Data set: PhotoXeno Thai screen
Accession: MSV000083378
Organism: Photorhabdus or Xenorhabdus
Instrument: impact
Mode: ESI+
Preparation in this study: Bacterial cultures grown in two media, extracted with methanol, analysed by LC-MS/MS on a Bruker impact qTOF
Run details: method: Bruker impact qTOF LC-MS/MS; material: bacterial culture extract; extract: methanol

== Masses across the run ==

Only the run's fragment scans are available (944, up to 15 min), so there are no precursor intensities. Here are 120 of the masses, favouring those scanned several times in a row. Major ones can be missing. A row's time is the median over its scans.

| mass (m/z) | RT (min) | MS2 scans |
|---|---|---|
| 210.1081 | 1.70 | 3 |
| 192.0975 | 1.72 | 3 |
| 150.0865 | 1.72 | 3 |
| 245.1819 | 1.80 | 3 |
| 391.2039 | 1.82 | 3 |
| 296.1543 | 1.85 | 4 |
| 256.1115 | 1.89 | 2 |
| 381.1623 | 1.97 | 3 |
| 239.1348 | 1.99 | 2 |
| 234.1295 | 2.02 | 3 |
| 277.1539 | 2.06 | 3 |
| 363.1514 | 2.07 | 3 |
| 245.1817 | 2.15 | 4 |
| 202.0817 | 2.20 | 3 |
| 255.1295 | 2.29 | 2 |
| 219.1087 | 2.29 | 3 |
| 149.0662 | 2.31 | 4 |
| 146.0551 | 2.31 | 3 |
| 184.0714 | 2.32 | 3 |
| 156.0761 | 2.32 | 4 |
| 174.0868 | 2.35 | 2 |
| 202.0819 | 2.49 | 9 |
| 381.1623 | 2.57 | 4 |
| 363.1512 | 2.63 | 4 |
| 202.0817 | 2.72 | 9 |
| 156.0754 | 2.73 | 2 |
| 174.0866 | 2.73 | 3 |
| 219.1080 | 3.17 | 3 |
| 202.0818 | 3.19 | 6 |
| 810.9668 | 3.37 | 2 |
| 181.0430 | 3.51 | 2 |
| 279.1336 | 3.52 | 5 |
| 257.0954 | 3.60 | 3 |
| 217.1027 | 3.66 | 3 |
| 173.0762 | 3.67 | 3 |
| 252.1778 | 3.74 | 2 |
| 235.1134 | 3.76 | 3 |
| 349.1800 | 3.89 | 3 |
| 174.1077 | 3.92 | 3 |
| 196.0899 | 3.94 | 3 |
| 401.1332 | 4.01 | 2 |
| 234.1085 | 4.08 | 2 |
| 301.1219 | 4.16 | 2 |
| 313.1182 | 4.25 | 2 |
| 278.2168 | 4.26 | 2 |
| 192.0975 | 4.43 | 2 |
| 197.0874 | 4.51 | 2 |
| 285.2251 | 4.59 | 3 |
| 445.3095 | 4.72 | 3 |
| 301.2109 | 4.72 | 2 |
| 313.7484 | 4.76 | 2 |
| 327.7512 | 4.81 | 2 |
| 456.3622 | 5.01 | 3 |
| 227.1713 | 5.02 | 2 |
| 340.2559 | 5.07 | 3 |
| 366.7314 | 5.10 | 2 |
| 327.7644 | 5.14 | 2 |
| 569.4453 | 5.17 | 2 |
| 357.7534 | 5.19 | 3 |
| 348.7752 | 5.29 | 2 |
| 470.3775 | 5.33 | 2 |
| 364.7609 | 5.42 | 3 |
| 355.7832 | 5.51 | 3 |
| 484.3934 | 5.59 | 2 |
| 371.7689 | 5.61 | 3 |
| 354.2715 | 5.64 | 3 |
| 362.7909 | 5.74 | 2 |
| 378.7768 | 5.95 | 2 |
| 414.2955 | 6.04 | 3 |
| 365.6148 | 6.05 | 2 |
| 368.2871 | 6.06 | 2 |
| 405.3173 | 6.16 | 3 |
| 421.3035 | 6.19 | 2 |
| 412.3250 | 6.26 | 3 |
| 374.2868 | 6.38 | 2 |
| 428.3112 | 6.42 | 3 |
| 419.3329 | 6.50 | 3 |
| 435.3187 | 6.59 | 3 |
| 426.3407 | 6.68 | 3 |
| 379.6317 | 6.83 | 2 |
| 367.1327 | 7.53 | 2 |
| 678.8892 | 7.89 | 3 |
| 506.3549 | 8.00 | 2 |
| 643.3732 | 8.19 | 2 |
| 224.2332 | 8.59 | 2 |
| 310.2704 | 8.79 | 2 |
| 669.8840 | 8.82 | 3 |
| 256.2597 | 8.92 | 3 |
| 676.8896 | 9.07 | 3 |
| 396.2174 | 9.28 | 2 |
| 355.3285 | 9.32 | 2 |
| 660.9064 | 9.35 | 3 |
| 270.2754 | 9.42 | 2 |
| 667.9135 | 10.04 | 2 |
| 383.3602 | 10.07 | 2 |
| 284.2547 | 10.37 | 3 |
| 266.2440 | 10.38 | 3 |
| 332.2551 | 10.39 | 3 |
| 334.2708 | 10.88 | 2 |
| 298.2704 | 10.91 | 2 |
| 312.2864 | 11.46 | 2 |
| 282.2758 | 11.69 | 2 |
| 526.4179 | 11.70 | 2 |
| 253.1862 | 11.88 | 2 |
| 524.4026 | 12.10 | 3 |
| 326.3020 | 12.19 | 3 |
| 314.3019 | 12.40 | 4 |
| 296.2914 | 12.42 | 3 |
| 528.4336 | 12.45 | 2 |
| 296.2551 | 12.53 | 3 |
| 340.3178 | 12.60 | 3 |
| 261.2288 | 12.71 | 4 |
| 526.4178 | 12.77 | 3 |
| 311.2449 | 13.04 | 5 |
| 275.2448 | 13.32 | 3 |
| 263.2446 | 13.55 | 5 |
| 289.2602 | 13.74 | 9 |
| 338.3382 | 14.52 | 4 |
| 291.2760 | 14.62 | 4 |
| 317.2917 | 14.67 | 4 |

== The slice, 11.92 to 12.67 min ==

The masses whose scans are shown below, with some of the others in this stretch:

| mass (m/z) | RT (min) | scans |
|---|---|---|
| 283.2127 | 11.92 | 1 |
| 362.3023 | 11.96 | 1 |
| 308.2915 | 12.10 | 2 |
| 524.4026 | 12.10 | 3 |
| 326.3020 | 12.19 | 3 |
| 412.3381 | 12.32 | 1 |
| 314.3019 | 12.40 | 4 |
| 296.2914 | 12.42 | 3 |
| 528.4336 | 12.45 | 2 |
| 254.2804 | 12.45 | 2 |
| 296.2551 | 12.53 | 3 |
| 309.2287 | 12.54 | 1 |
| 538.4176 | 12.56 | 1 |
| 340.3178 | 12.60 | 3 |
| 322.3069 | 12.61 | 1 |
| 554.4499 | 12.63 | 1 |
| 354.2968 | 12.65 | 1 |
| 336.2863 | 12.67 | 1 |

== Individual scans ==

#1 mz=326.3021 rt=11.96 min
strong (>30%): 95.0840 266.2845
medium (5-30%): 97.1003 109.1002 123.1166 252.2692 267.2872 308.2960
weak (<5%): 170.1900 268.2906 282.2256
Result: Ion formula probably C20H40NO2+. (p = 0.79).
Peak formulas, by exact mass: 95.0840 C7H11+; 97.1003 C7H13+; 109.1002 C8H13+; 123.1166 C9H15+; 252.2692 C17H34N+ (C3H6O2 lost); 266.2845 C18H36N+ (C2H4O2 lost); 308.2960 C20H38NO+ (H2O lost)

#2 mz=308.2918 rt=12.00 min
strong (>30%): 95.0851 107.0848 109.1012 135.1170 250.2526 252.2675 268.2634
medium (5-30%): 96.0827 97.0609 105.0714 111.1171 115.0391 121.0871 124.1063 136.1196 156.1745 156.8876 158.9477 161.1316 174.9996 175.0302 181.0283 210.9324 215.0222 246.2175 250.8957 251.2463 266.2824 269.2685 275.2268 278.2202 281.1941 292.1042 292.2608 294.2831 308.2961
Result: Ion formula probably C20H38NO+. (p = 0.51).
Peak formulas, by exact mass: 95.0851 C7H11+; 107.0848 C8H11+; 109.1012 C8H13+ (C12H25NO lost); 111.1171 C8H15+ (C12H23NO lost); 135.1170 C10H15+ (C10H23NO lost); 156.1745 C10H22N+ (C10H16O lost); 161.1316 C12H17+; 246.2175 C17H28N+; 250.2526 C17H32N+ (C3H6O lost); 252.2675 C17H34N+ (C3H4O lost); 266.2824 C18H36N+ (C2H2O lost); 268.2634 C17H34NO+ (C3H4 lost); 292.2608 C19H34NO+ (CH4 lost); 308.2961 C20H38NO+ (precursor)

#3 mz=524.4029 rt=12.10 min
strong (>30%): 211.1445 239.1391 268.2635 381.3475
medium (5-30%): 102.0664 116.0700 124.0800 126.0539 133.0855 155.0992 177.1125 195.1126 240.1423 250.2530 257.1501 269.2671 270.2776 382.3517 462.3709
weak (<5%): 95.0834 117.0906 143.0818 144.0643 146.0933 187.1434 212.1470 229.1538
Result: Tentatively Xefoampeptide E, CCCCCCCCC1CC(=O)NC(CC(C)C)C(=O)NC(CC(C)C)C(=O)NC(CC(C)C)C(=O)O1 or a related isomer (C29H53N3O5, [M+H]+). (p = 0.67). Class: Peptidomimetics. This scan alone may not settle the call.
Peak formulas, by exact mass: 95.0834 C7H11+; 102.0664 C3H8N3O+; 116.0700 C5H10NO2+; 126.0539 C6H8NO2+; 143.0818 C6H11N2O2+; 144.0643 C6H10NO3+; 187.1434 C9H19N2O2+; 195.1126 C10H15N2O2+; 229.1538 C11H21N2O3+; 250.2530 C17H32N+; 268.2635 C17H34NO+; 270.2776 C17H36NO+; 462.3709 C27H48N3O3+ (C2H6O2 lost)
Chance of each structure for C29H53N3O5 [M+H]+: 0.20 Xefoampeptide E, CCCCCCCCC1CC(=O)NC(CC(C)C)C(=O)NC(CC(C)C)C(=O)NC(CC(C)C)C(=O)O1; 0.80 other

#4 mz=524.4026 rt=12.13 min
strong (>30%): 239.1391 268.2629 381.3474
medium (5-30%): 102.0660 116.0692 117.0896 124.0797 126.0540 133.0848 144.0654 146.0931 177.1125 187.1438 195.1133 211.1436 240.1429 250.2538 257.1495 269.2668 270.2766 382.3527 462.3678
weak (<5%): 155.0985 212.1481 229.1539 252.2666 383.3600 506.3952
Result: Tentatively Xefoampeptide E, CCCCCCCCC1CC(=O)NC(CC(C)C)C(=O)NC(CC(C)C)C(=O)NC(CC(C)C)C(=O)O1 or a related isomer (C29H53N3O5, [M+H]+). (p = 0.67). Class: Peptidomimetics. This scan alone may not settle the call.
Peak formulas, by exact mass: 102.0660 C3H8N3O+; 116.0692 C5H10NO2+; 117.0896 C6H13O2+; 126.0540 C6H8NO2+; 144.0654 C6H10NO3+; 187.1438 C9H19N2O2+; 195.1133 C10H15N2O2+; 211.1436 C11H19N2O2+; 229.1539 C11H21N2O3+; 250.2538 C17H32N+; 268.2629 C17H34NO+; 270.2766 C17H36NO+; 462.3678 C27H48N3O3+ (C2H6O2 lost)
Chance of each structure for C29H53N3O5 [M+H]+: 0.20 Xefoampeptide E, CCCCCCCCC1CC(=O)NC(CC(C)C)C(=O)NC(CC(C)C)C(=O)NC(CC(C)C)C(=O)O1; 0.80 other

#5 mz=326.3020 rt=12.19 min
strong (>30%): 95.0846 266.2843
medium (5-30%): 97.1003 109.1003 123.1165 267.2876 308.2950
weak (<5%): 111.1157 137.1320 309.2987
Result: Ion formula probably C20H40NO2+. (p = 0.79).
Peak formulas, by exact mass: 95.0846 C7H11+; 97.1003 C7H13+; 109.1003 C8H13+; 111.1157 C8H15+; 123.1165 C9H15+; 266.2843 C18H36N+ (C2H4O2 lost); 308.2950 C20H38NO+ (H2O lost)

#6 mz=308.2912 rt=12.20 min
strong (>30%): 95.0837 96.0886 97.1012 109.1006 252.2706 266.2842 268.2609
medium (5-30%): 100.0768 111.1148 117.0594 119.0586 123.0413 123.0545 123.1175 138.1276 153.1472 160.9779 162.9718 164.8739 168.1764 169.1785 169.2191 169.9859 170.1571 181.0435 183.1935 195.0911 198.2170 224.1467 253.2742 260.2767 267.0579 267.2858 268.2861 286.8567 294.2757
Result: Ion formula probably C20H38NO+. This ion alone may not settle the call. (p = 0.67).
Peak formulas, by exact mass: 95.0837 C7H11+; 97.1012 C7H13+; 100.0768 C5H10NO+; 109.1006 C8H13+ (C12H25NO lost); 111.1148 C8H15+ (C12H23NO lost); 123.1175 C9H15+ (C11H23NO lost); 138.1276 C9H16N+ (C11H22O lost); 266.2842 C18H36N+ (C2H2O lost); 268.2609 C17H34NO+ (C3H4 lost); 294.2757 C19H36NO+ (CH2 lost)

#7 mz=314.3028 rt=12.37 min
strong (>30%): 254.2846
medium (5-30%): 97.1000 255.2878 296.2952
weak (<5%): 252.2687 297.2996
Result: Ion C19H40NO2+, likely [M+H]+ of C19H39NO2; structure open. (p = 0.99). Class: Carboxylic acids and derivatives.
Peak formulas, by exact mass: 97.1000 C7H13+; 254.2846 C17H36N+ (C2H4O2 lost); 296.2952 C19H38NO+ (H2O lost)
Chance of each structure for C19H39NO2 [M+H]+: 0.10 CCCCCCCCCCCCCCC(O)C(C)NC(C)=O (in silico); 0.90 other

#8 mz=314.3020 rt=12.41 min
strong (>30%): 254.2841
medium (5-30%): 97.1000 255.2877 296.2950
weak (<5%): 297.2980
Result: Ion C19H40NO2+, likely [M+H]+ of C19H39NO2; structure open. (p = 0.99). Class: Carboxylic acids and derivatives.
Peak formulas, by exact mass: 97.1000 C7H13+; 254.2841 C17H36N+ (C2H4O2 lost); 296.2950 C19H38NO+ (H2O lost)
Chance of each structure for C19H39NO2 [M+H]+: 0.10 CCCCCCCCCCCCCCC(O)C(C)NC(C)=O (in silico); 0.90 other

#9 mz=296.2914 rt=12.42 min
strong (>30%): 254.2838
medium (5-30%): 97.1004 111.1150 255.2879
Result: Appears at about the same time as scan 7, and together they fit one molecule, C19H39NO2, as [M+H]+ there and [M+H-H2O]+ here. From this scan alone: Formula candidates: C19H38NO+, score 0.86. If right, neutral C19H37NO, [M+H]+. Assuming C19H38NO+: peaks explained: 254.2838 C17H36N+, 111.1150 C8H15+, 97.1004 C7H13+. Neutral losses: C2H2O to 254.2838.

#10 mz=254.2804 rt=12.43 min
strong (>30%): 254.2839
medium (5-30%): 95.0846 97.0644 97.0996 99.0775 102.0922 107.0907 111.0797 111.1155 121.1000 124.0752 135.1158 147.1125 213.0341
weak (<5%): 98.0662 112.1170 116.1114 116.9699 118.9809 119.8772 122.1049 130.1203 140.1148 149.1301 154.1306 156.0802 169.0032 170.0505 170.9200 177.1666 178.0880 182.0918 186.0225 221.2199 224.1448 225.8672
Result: Ion formula probably C17H36N+. May be an in-source fragment.

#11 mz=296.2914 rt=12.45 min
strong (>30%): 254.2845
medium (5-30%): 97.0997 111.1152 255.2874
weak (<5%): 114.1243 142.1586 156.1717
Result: Comes out with scan 7, and together they fit one molecule, C19H39NO2, as [M+H]+ there and [M+H-H2O]+ here. The ion is then C19H38NO+.
Peak formulas, by exact mass: 97.0997 C7H13+ (C12H25NO lost); 111.1152 C8H15+ (C11H23NO lost); 142.1586 C9H20N+ (C10H18O lost); 254.2845 C17H36N+ (C2H2O lost)
Chance of each structure for C19H37NO [M+H]+: 0.19 CCCCCCCCC=CCCCCCCCNC(C)=O (in silico); 0.81 other

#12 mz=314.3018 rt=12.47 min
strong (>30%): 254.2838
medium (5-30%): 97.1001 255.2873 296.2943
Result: Ion C19H40NO2+, likely [M+H]+ of C19H39NO2; structure open. (p = 0.99). Class: Carboxylic acids and derivatives.
Peak formulas, by exact mass: 97.1001 C7H13+; 254.2838 C17H36N+ (C2H4O2 lost); 296.2943 C19H38NO+ (H2O lost)
Chance of each structure for C19H39NO2 [M+H]+: 0.10 CCCCCCCCCCCCCCC(O)C(C)NC(C)=O (in silico); 0.90 other

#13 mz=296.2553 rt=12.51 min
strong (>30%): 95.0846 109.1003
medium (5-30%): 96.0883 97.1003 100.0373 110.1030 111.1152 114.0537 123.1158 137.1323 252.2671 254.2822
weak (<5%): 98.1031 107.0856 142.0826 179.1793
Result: Ion C18H34NO2+, likely [M+H]+ of C18H33NO2; structure open. This scan alone may not settle the call. (p = 0.72).
Peak formulas, by exact mass: 95.0846 C7H11+; 97.1003 C7H13+ (C11H21NO2 lost); 100.0373 C4H6NO2+ (C14H28 lost); 109.1003 C8H13+ (C10H21NO2 lost); 111.1152 C8H15+ (C10H19NO2 lost); 114.0537 C5H8NO2+ (C13H26 lost); 123.1158 C9H15+ (C9H19NO2 lost); 137.1323 C10H17+ (C8H17NO2 lost); 252.2671 C17H34N+ (CO2 lost)

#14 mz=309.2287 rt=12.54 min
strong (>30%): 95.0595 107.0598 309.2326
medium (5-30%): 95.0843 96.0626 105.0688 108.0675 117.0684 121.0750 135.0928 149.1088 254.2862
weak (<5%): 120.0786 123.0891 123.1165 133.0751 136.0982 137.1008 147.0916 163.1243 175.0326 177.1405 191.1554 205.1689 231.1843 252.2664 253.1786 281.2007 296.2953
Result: Formula candidates: C21H29N2+, score 0.12.

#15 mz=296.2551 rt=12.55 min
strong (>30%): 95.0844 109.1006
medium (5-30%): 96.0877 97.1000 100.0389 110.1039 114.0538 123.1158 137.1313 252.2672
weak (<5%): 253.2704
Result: Ion C18H34NO2+, likely [M+H]+ of C18H33NO2; structure open. This scan alone may not settle the call. (p = 0.72).
Peak formulas, by exact mass: 95.0844 C7H11+; 97.1000 C7H13+ (C11H21NO2 lost); 100.0389 C4H6NO2+ (C14H28 lost); 109.1006 C8H13+ (C10H21NO2 lost); 114.0538 C5H8NO2+ (C13H26 lost); 123.1158 C9H15+ (C9H19NO2 lost); 137.1313 C10H17+ (C8H17NO2 lost); 252.2672 C17H34N+ (CO2 lost)

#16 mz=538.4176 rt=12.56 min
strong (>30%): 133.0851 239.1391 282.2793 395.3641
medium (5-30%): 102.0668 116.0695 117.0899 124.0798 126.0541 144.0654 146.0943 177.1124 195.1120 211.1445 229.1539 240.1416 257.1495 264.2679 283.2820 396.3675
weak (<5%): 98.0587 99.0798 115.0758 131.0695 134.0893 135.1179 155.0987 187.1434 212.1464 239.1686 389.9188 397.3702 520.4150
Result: Formula candidates: C30H56N3O5+, score 0.17. Low-mass fragments fit 116.0695 C5H10NO2+.

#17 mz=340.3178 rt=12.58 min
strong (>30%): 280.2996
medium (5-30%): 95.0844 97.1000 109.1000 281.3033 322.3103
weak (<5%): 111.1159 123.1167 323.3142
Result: Ion C21H42NO2+, likely [M+H]+ of C21H41NO2; structure open. (p = 0.97).
Peak formulas, by exact mass: 95.0844 C7H11+; 97.1000 C7H13+; 109.1000 C8H13+; 123.1167 C9H15+; 280.2996 C19H38N+ (C2H4O2 lost); 322.3103 C21H40NO+ (H2O lost)

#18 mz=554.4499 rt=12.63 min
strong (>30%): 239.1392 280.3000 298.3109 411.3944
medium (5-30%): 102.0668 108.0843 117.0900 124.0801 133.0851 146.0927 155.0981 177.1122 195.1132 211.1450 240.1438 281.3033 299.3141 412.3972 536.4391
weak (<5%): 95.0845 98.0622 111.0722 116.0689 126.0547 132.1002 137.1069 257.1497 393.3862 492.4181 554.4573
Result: Formula candidates: C31H60N3O5+, score 0.47.

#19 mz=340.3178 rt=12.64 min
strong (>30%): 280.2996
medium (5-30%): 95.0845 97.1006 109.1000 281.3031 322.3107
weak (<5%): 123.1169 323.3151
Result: Ion C21H42NO2+, likely [M+H]+ of C21H41NO2; structure open. (p = 0.97).
Peak formulas, by exact mass: 95.0845 C7H11+; 97.1006 C7H13+; 109.1000 C8H13+; 280.2996 C19H38N+ (C2H4O2 lost); 322.3107 C21H40NO+ (H2O lost)

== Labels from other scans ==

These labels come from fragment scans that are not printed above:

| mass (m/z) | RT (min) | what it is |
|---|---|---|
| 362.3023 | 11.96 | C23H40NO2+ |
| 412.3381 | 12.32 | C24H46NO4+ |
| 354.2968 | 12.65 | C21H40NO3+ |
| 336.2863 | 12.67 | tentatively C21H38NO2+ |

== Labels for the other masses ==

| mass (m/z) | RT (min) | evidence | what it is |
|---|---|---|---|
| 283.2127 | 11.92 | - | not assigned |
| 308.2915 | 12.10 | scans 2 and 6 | tentatively C20H38NO+ |
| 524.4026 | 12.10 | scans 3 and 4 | tentatively Xefoampeptide E or an isomer, C29H53N3O5 [M+H]+ |
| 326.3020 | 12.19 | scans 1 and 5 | tentatively C20H40NO2+ |
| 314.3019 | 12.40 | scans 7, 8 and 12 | probably C19H39NO2 [M+H]+ |
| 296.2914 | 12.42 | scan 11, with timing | probably [M+H-H2O]+ of the molecule that gives 314.3019 (C19H39NO2) |
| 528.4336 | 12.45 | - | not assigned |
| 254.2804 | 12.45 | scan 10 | tentatively C17H36N+ |
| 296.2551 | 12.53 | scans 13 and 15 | probably C18H33NO2 [M+H]+ |
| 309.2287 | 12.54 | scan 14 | not assigned |
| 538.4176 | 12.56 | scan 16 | not assigned |
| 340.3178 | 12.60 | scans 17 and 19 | probably C21H41NO2 [M+H]+ |
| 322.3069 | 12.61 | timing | probably [M+H-H2O]+ of the molecule that gives 340.3178 (C21H41NO2) |
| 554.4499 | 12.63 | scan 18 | not assigned |

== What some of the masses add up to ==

- At 12.40 min, 2 masses probably come from one molecule, C19H39NO2: 314.3019 [M+H]+ and 296.2914 [M+H-H2O]+.
- At 12.60 min, 2 masses probably come from one molecule, C21H41NO2: 340.3178 [M+H]+ and 322.3069 [M+H-H2O]+.